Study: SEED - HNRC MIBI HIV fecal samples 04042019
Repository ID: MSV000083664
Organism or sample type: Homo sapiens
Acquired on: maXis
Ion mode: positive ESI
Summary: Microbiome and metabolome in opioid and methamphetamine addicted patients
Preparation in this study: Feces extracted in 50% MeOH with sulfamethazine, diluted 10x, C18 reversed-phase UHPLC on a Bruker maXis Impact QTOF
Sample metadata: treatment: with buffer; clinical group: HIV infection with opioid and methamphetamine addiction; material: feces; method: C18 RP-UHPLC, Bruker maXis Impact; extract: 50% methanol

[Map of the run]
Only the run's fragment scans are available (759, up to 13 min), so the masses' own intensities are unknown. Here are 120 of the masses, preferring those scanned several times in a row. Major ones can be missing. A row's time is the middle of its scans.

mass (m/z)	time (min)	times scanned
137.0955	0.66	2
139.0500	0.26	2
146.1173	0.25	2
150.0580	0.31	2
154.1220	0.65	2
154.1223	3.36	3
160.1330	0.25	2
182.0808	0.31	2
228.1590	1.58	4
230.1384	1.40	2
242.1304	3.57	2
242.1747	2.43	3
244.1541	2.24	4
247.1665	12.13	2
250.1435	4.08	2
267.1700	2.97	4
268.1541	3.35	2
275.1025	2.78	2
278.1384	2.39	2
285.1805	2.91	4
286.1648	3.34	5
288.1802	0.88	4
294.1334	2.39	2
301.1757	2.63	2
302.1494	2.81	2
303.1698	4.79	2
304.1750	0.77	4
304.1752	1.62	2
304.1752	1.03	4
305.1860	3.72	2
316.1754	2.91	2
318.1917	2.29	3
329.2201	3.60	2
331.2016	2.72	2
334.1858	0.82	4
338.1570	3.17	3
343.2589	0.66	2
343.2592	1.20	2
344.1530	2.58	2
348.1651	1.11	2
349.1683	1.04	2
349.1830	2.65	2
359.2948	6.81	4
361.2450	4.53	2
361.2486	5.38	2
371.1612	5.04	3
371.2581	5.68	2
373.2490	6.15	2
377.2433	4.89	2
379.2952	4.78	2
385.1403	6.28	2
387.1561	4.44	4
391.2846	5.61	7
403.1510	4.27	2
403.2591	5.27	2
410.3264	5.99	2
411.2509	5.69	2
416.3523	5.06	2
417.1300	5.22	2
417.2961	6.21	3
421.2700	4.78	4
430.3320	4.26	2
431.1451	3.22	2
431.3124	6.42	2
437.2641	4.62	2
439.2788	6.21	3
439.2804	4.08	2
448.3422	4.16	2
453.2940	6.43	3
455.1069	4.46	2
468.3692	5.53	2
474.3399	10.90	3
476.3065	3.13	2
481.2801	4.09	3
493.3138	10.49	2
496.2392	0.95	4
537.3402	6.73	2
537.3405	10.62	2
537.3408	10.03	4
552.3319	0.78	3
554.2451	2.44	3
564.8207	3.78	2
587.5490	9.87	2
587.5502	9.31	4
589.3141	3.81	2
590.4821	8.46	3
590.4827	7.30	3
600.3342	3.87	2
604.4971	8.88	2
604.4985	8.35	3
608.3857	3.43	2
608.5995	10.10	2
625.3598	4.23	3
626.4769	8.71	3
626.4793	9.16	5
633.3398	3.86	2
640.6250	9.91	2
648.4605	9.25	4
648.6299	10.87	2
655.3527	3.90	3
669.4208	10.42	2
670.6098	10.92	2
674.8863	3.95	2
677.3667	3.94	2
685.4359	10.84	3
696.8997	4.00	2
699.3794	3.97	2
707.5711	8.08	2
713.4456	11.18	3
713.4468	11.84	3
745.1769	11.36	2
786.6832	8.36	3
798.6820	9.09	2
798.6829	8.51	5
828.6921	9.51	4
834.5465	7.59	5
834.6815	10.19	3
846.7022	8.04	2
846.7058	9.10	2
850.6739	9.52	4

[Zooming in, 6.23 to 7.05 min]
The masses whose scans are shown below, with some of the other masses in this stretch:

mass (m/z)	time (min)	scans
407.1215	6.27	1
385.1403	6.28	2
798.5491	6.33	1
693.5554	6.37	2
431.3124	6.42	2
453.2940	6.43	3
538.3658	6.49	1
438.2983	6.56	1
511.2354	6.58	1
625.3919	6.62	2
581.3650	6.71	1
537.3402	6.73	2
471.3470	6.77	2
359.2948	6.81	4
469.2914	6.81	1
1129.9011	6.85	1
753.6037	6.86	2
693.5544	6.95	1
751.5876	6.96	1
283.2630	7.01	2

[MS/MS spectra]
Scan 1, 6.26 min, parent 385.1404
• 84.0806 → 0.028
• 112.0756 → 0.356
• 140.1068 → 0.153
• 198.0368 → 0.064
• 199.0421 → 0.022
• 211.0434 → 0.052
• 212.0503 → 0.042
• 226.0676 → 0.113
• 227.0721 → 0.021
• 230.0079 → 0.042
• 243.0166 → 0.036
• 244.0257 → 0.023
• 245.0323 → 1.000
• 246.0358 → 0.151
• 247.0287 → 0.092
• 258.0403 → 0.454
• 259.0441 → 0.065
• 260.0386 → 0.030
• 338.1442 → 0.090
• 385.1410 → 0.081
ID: Tentatively CSc1ccc2c(c1)N(CCC1CCCC(=O)N1C)c1ccccc1S2 or a related isomer (C21H24N2OS2, [M+H]+). Likely class: Benzothiazines.
Annotated peaks: 112.0756 C6H10NO+; 140.1068 C8H14NO+; 198.0368 C12H8NS+; 226.0676 C14H12NS+; 230.0079 C12H8NS2+; 245.0323 C13H11NS2+•; 258.0403 C14H12NS2+; 385.1410 C21H25N2OS2+ precursor
Candidates for C21H24N2OS2 [M+H]+, with the chance of each: CSc1ccc2c(c1)N(CCC1CCCC(=O)N1C)c1ccccc1S2 (40%); CSc1ccc2c(c1)N(CCC1CCCCN1C=O)c1ccccc1S2 (12%); other (48%)

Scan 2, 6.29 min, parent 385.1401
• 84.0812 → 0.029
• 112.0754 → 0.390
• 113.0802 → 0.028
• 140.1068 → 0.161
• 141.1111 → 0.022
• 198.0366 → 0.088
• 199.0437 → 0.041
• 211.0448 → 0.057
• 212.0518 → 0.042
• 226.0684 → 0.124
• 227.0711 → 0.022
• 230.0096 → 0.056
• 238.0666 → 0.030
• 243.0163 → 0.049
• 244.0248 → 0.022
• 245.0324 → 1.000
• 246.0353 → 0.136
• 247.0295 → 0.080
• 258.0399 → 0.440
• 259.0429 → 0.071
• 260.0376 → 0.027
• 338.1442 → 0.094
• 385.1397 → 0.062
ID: Tentatively CSc1ccc2c(c1)N(CCC1CCCC(=O)N1C)c1ccccc1S2 or a related isomer (C21H24N2OS2, [M+H]+).
Annotated peaks: 112.0754 C6H10NO+; 140.1068 C8H14NO+; 198.0366 C12H8NS+; 212.0518 C13H10NS+; 226.0684 C14H12NS+; 230.0096 C12H8NS2+; 245.0324 C13H11NS2+•; 258.0399 C14H12NS2+; 385.1397 C21H25N2OS2+ precursor
Candidates for C21H24N2OS2 [M+H]+, with the chance of each: CSc1ccc2c(c1)N(CCC1CCCC(=O)N1C)c1ccccc1S2 (40%); CSc1ccc2c(c1)N(CCC1CCCCN1C=O)c1ccccc1S2 (12%); other (48%)

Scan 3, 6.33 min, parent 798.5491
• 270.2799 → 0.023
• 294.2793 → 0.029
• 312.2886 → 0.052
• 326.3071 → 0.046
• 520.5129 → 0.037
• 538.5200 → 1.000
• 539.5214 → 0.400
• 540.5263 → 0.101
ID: C40H81NO12P+; most likely C40H80NO12P as [M+H]+. No structure assigned.
Annotated peaks: 312.2886 C19H38NO2+; 538.5200 C34H68NO3+

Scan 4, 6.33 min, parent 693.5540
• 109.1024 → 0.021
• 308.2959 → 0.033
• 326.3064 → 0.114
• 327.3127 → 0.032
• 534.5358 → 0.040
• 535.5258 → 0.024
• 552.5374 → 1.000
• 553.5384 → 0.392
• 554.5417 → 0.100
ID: Lipid PE-Cer 35:0;O3 (C37H77N2O7P, [M+H]+); chains and positions are not fixed.
Annotated peaks: 326.3064 C20H40NO2+

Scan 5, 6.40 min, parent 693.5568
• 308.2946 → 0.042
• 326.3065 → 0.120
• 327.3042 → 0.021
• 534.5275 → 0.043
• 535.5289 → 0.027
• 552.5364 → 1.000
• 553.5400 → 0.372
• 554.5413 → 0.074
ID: Lipid PE-Cer 35:0;O3 (C37H77N2O7P, [M+H]+); chains and positions are not fixed.
Annotated peaks: 308.2946 C20H38NO+; 552.5364 C35H70NO3+

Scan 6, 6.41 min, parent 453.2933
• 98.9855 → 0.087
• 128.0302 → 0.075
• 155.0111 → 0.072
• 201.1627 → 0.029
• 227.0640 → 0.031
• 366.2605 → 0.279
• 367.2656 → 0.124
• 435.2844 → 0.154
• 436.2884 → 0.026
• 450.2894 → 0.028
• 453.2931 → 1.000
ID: C22H42N2NaO6+; most likely C22H42N2O6 as [M+Na]+. No structure assigned. Likely class: Carboxylic acids and derivatives.
Annotated peaks: 201.1627 C15H21+; 227.0640 C7H12N2NaO5+; 366.2605 C19H37NNaO4+ loss of C3H5NO2; 435.2844 C22H40N2NaO5+ loss of H2O; 453.2931 C22H42N2NaO6+ precursor
Candidates for C22H42N2O6 [M+Na]+, with the chance of each: N-3-hydroxy-13-methyl-hexadecanoyl glycyl-serine, CC(C)CCCCCCCCCCCC(O)CC(=O)NCC(=O)NC(CO)C(=O)O (25%); CCCCCCCCCCCCCCC(O)CC(=O)NCC(=O)NC(CO)C(=O)O (in silico) (6%); CCCC(C)CCCCCCCCCC(O)CC(=O)NCC(=O)NC(CO)C(=O)O (4%); other (65%)

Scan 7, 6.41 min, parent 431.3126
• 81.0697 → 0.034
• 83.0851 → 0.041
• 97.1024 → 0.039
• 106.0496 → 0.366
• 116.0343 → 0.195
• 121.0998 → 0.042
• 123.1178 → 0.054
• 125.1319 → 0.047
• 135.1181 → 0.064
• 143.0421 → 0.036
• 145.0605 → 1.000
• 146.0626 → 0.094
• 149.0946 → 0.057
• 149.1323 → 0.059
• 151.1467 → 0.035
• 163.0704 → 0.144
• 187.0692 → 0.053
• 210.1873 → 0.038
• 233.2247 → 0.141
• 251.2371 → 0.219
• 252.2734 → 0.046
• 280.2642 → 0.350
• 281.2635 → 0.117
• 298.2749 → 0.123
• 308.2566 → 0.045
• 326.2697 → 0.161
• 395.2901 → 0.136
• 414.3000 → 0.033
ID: Appears at about the same time as scan 6, and together they fit one molecule, C22H42N2O6, as [M+Na]+ there and [M+H]+ here. Tentatively N-3-hydroxy-13-methyl-hexadecanoyl glycyl-serine, CC(C)CCCCCCCCCCCC(O)CC(=O)NCC(=O)NC(CO)C(=O)O or a related isomer (C22H42N2O6, [M+H]+).
Annotated peaks: 83.0851 C6H11+; 106.0496 C3H8NO3+; 116.0343 C4H6NO3+; 125.1319 C9H17+; 145.0605 C5H9N2O3+; 149.1323 C11H17+; 163.0704 C5H11N2O4+; 251.2371 C17H31O+; 280.2642 C18H34NO+; 298.2749 C18H36NO2+; 308.2566 C19H34NO2+; 326.2697 C19H36NO3+; 395.2901 C22H39N2O4+ loss of 2 H2O

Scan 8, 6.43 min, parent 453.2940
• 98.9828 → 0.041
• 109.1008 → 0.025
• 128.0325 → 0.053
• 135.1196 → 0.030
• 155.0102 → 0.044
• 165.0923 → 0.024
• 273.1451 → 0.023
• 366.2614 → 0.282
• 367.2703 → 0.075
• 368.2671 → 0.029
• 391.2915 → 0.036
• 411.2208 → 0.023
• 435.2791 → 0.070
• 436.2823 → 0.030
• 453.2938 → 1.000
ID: Elutes with scan 7, and the two masses fit one molecule, C22H42N2O6, as [M+H]+ there and [M+Na]+ here. The ion is then C22H42N2NaO6+.
Annotated peaks: 109.1008 C8H13+; 128.0325 C3H7NNaO3+; 273.1451 C12H21N2O5+; 366.2614 C19H37NNaO4+ loss of C3H5NO2; 391.2915 C21H40N2NaO3+ loss of CH2O3; 453.2938 C22H42N2NaO6+ precursor
Candidates for C22H42N2O6 [M+Na]+, with the chance of each: N-3-hydroxy-13-methyl-hexadecanoyl glycyl-serine, CC(C)CCCCCCCCCCCC(O)CC(=O)NCC(=O)NC(CO)C(=O)O (25%); CCCCCCCCCCCCCCC(O)CC(=O)NCC(=O)NC(CO)C(=O)O (in silico) (6%); CCCC(C)CCCCCCCCCC(O)CC(=O)NCC(=O)NC(CO)C(=O)O (4%); other (65%)

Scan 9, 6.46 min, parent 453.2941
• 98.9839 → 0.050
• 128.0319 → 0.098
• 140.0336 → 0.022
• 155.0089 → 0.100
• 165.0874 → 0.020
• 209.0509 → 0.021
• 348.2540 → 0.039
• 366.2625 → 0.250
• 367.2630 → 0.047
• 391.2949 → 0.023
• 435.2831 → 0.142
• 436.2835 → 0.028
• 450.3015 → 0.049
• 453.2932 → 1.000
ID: Elutes with scan 7, and together they fit one molecule, C22H42N2O6, as [M+H]+ there and [M+Na]+ here. So this ion is probably C22H42N2NaO6+.
Annotated peaks: 128.0319 C3H7NNaO3+; 140.0336 C6H6NO3+; 155.0089 C5H3N2O4+; 348.2540 C21H34NO3+; 435.2831 C22H40N2NaO5+ loss of H2O; 453.2932 C22H42N2NaO6+ precursor
Candidates for C22H42N2O6 [M+Na]+, with the chance of each: N-3-hydroxy-13-methyl-hexadecanoyl glycyl-serine, CC(C)CCCCCCCCCCCC(O)CC(=O)NCC(=O)NC(CO)C(=O)O (25%); CCCCCCCCCCCCCCC(O)CC(=O)NCC(=O)NC(CO)C(=O)O (in silico) (6%); CCCC(C)CCCCCCCCCC(O)CC(=O)NCC(=O)NC(CO)C(=O)O (4%); other (65%)

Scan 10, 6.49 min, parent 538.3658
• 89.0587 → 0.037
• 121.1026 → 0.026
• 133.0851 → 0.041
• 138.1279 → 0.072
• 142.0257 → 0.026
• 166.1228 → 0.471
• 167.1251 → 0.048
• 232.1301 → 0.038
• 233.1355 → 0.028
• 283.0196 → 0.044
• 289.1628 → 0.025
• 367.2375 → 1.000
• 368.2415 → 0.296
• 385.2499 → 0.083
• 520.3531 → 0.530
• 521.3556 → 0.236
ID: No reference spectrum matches. No formula scored well. Losses from the precursor: H2O to 520.3531. Low-mass fragments fit 166.1228 C10H16NO+, 138.1279 C9H16N+.

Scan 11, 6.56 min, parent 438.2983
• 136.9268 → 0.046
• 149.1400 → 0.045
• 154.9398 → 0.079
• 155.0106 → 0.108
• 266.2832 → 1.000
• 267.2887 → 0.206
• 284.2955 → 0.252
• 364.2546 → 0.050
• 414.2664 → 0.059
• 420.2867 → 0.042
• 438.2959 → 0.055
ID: Tentative: LPE O-16:1 (C21H44NO6P, [M+H]+). Double-bond position and branching are not determined.
Annotated peaks: 155.0106 C3H8O5P+; 266.2832 C18H36N+; 284.2955 C18H38NO+; 420.2867 C21H43NO5P+ loss of H2O; 438.2959 C21H45NO6P+ precursor

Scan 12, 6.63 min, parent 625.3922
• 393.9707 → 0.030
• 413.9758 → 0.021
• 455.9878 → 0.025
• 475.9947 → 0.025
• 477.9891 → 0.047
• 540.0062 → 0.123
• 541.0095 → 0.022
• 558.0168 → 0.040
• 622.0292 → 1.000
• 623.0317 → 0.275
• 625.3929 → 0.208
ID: The ion is C32H58NaO10+. Another ion of the same compound would help confirm this. Some main peaks are unassigned, so the spectrum may be mixed.

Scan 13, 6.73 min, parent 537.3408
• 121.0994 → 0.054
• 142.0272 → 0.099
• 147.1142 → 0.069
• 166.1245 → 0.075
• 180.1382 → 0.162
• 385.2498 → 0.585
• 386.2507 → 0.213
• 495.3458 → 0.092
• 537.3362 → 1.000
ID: The ion is C28H50NaO8+. Another ion of the same compound would help confirm this.

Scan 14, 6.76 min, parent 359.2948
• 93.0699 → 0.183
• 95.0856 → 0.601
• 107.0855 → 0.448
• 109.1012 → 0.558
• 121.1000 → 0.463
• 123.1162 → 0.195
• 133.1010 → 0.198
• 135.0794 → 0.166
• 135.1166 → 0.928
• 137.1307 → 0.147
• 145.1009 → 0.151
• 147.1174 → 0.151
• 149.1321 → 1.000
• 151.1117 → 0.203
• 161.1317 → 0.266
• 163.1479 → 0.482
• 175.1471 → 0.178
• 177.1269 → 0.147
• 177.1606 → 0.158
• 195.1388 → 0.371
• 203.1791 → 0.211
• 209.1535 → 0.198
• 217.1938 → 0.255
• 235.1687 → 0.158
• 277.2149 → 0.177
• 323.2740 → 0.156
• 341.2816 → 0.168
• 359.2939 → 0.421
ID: Putatively Lithocholic acid (C24H40O3, [M+H-H2O]+): C1(O)CCC2(C)C(CCC3C2CCC2(C)C(C(C)CCC(=O)O)CCC32)C1.
Annotated peaks: 95.0856 C7H11+; 107.0855 C8H11+; 109.1012 C8H13+; 121.1000 C9H13+; 123.1162 C9H15+; 133.1010 C10H13+; 135.0794 C9H11O+; 135.1166 C10H15+; 145.1009 C11H13+; 147.1174 C11H15+; 149.1321 C11H17+; 151.1117 C10H15O+; 161.1317 C12H17+; 163.1479 C12H19+; 175.1471 C13H19+; 177.1269 C12H17O+; 203.1791 C15H23+; 209.1535 C13H21O2+; 217.1938 C16H25+; 235.1687 C15H23O2+; 277.2149 C18H29O2+ loss of C6H10; 323.2740 C24H35+ loss of 2 H2O; 341.2816 C24H37O+ loss of H2O; 359.2939 C24H39O2+ precursor

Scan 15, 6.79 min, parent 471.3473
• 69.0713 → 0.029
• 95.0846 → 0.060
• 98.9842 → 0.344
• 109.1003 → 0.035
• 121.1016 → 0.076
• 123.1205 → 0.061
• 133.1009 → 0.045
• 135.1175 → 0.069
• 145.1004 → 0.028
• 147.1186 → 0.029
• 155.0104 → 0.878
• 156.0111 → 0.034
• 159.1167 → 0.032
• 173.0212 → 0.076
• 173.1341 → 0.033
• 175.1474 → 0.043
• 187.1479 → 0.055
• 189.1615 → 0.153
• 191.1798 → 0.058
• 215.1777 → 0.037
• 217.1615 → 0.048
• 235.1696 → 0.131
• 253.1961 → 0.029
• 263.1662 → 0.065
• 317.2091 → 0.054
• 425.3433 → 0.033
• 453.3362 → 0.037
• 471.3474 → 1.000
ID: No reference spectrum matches. No formula scored well. Low-mass fragments fit 133.1009 C10H13+, 121.1016 C9H13+, 95.0846 C7H11+.

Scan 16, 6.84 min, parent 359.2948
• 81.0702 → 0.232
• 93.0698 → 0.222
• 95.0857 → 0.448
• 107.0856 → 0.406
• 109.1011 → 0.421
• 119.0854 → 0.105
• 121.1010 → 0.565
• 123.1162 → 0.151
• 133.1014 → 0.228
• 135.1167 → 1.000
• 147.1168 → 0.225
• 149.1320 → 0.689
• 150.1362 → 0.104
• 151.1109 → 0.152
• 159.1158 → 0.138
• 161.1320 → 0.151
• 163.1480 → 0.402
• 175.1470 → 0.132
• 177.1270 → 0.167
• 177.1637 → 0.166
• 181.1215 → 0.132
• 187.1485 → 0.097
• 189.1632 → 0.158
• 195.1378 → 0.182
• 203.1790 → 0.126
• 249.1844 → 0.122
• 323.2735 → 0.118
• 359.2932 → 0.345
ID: The ion is C24H39O2+.
Annotated peaks: 81.0702 C6H9+; 93.0698 C7H9+; 95.0857 C7H11+; 107.0856 C8H11+; 109.1011 C8H13+; 119.0854 C9H11+; 121.1010 C9H13+; 123.1162 C9H15+; 133.1014 C10H13+; 135.1167 C10H15+; 147.1168 C11H15+; 149.1320 C11H17+; 151.1109 C10H15O+; 159.1158 C12H15+; 161.1320 C12H17+; 163.1480 C12H19+; 175.1470 C13H19+; 177.1270 C12H17O+; 177.1637 C13H21+; 181.1215 C11H17O2+; 187.1485 C14H19+; 189.1632 C14H21+; 195.1378 C12H19O2+; 203.1790 C15H23+; 249.1844 C16H25O2+; 323.2735 C24H35+ loss of 2 H2O; 359.2932 C24H39O2+ precursor

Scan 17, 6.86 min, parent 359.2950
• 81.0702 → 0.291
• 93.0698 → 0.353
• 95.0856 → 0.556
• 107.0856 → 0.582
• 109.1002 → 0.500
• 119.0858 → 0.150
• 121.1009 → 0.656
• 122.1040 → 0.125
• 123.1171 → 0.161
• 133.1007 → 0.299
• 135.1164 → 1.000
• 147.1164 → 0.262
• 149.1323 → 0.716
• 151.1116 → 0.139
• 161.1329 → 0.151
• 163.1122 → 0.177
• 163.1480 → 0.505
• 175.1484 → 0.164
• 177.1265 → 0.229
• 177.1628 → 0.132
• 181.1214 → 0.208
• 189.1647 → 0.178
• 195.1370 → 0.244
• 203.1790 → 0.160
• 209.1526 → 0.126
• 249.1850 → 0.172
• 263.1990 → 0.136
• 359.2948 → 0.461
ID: The ion is C24H39O2+.
Annotated peaks: 81.0702 C6H9+; 93.0698 C7H9+; 95.0856 C7H11+; 107.0856 C8H11+; 109.1002 C8H13+; 119.0858 C9H11+; 121.1009 C9H13+; 123.1171 C9H15+; 133.1007 C10H13+; 135.1164 C10H15+; 147.1164 C11H15+; 149.1323 C11H17+; 151.1116 C10H15O+; 161.1329 C12H17+; 163.1122 C11H15O+; 163.1480 C12H19+; 175.1484 C13H19+; 177.1265 C12H17O+; 177.1628 C13H21+; 181.1214 C11H17O2+; 195.1370 C12H19O2+; 203.1790 C15H23+; 209.1526 C13H21O2+; 249.1850 C16H25O2+; 263.1990 C17H27O2+ loss of C7H12; 359.2948 C24H39O2+ precursor

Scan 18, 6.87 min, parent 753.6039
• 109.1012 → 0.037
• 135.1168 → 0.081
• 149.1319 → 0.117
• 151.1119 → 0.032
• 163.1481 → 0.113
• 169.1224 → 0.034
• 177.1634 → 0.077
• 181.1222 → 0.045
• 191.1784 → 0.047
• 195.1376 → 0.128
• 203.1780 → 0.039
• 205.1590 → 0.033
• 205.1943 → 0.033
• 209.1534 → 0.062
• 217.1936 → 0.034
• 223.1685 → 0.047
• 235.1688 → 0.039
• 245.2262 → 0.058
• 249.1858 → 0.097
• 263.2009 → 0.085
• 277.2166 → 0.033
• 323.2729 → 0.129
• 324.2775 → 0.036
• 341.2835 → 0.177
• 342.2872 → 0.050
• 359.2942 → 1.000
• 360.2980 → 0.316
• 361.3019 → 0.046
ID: Comes out with scan 14, and the two masses fit one molecule, C24H40O3, as [M+H-H2O]+ there and [2M+H]+ here. The ion is then C48H81O6+.
Annotated peaks: 135.1168 C10H15+; 149.1319 C11H17+; 163.1481 C12H19+; 177.1634 C13H21+; 181.1222 C11H17O2+; 191.1784 C14H23+; 195.1376 C12H19O2+; 209.1534 C13H21O2+; 223.1685 C14H23O2+; 245.2262 C18H29+; 249.1858 C16H25O2+; 263.2009 C17H27O2+; 323.2729 C24H35+; 341.2835 C24H37O+; 359.2942 C24H39O2+

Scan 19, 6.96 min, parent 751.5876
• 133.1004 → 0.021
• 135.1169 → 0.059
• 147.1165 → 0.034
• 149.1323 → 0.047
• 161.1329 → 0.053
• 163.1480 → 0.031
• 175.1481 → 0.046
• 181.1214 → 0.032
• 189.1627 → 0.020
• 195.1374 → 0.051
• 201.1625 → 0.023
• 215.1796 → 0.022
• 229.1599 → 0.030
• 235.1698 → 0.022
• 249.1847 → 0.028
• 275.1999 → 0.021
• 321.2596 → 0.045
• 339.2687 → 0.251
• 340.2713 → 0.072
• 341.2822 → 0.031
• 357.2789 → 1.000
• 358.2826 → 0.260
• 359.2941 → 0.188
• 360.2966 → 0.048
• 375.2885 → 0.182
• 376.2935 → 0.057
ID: C48H79O6+; most likely C48H78O6 as [M+H]+. No structure assigned. Likely class: Steroids and steroid derivatives.
Annotated peaks: 135.1169 C10H15+; 149.1323 C11H17+; 161.1329 C12H17+; 175.1481 C13H19+; 195.1374 C12H19O2+; 339.2687 C24H35O+; 357.2789 C24H37O2+; 359.2941 C24H39O2+; 375.2885 C24H39O3+
Candidates for C48H78O6 [M+H]+, with the chance of each: CC(CCC(=O)O)C1CCC2C3CCC4CC(OC(=O)CCC(C)C5CCC6C7CC(O)C8CC(O)CCC8(C)C7CCC56C)CCC4(C)C3CCC12C (12%); CC(CCC(=O)OC1CCC2(C)C(CCC3C2CC(O)C2(C)C(C(C)CCC(=O)O)CCC32)C1)C1CCC2C3CCC4CC(O)CCC4(C)C3CCC12C (9%); CC(CCC(=O)O)C1CCC2C3CCC4CC(OC(=O)CCC(C)C5CCC6C7CCC8CC(O)CCC8(C)C7CC(O)C56C)CCC4(C)C3CCC12C (8%); CC(CCC(=O)OC1CCC2(C)C(C1)CC(O)C1C2CCC2(C)C(C(C)CCC(=O)O)CCC12)C1CCC2C3CCC4CC(O)CCC4(C)C3CCC12C (in silico) (6%); CC(CCC(=O)O)C1CCC2C3CCC4CC(OC(=O)CCC(C)C5CCC6C7C(O)CC8CC(O)CCC8(C)C7CCC56C)CCC4(C)C3CCC12C (5%); other (60%)

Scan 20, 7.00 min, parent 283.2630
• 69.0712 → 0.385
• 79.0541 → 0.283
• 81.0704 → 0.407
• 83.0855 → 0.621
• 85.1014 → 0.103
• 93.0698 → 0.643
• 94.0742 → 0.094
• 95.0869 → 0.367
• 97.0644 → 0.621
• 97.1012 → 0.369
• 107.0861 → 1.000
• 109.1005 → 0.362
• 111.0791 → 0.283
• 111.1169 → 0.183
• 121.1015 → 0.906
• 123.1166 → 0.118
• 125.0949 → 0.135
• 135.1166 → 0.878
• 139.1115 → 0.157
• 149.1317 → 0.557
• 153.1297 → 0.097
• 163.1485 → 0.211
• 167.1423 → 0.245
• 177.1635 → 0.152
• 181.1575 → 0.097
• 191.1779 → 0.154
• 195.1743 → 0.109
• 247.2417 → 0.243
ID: C18H35O2+; most likely C18H34O2 as [M+H]+. No structure assigned. Likely class: Fatty Acyls.
Annotated peaks: 79.0541 C6H7+; 81.0704 C6H9+; 83.0855 C6H11+; 85.1014 C6H13+; 93.0698 C7H9+; 97.0644 C6H9O+; 97.1012 C7H13+; 107.0861 C8H11+; 109.1005 C8H13+; 111.1169 C8H15+; 121.1015 C9H13+; 123.1166 C9H15+; 125.0949 C8H13O+; 135.1166 C10H15+; 139.1115 C9H15O+; 149.1317 C11H17+; 167.1423 C11H19O+; 181.1575 C12H21O+; 195.1743 C13H23O+ loss of C5H12O; 247.2417 C18H31+ loss of 2 H2O

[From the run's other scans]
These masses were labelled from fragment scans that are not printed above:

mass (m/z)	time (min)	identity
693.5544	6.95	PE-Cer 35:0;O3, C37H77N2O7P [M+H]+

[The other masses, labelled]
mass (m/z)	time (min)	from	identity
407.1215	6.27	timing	probably [M+Na]+ of the molecule that gives 385.1403 (tentatively CSc1ccc2c(c1)N(CCC1CCCC(=O)N1C)c1ccccc1S2 or an isomer)
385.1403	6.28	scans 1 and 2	tentatively CSc1ccc2c(c1)N(CCC1CCCC(=O)N1C)c1ccccc1S2 or an isomer, C21H24N2OS2 [M+H]+
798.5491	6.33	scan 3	probably C40H80NO12P [M+H]+
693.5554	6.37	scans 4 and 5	PE-Cer 35:0;O3, C37H77N2O7P [M+H]+
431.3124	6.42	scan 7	tentatively N-3-hydroxy-13-methyl-hexadecanoyl glycyl-serine or an isomer, C22H42N2O6 [M+H]+
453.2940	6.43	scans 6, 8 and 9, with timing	probably [M+Na]+ of the molecule that gives 431.3124 (C22H42N2O6)
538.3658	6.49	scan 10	no label
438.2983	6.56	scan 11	tentatively LPE O-16:1 or an isomer, C21H44NO6P [M+H]+
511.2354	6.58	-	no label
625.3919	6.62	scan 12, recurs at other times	probably C32H58NaO10+ (the spectrum may be mixed) (perhaps background, or a peak's tail)
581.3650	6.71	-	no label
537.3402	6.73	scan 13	probably C28H50NaO8+
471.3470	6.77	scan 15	no label
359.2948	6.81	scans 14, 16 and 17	putatively Lithocholic acid, C24H40O3 [M+H-H2O]+
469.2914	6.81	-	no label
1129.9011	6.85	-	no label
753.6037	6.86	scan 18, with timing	probably [2M+H]+ of the molecule that gives 359.2948 (putatively Lithocholic acid)
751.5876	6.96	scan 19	probably C48H78O6 [M+H]+
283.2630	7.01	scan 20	probably C18H34O2 [M+H]+

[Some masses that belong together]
- At 6.28 min, 2 masses probably come from one molecule, tentatively CSc1ccc2c(c1)N(CCC1CCCC(=O)N1C)c1ccccc1S2 or an isomer (C21H24N2OS2): 385.1403 [M+H]+ and 407.1215 [M+Na]+.
- At 6.42 min, 2 masses probably come from one molecule, tentatively N-3-hydroxy-13-methyl-hexadecanoyl glycyl-serine or an isomer (C22H42N2O6): 431.3124 [M+H]+ and 453.2940 [M+Na]+.
- At 6.81 min, 2 masses probably come from one molecule, putatively Lithocholic acid (C24H40O3): 359.2948 [M+H-H2O]+ and 753.6037 [2M+H]+.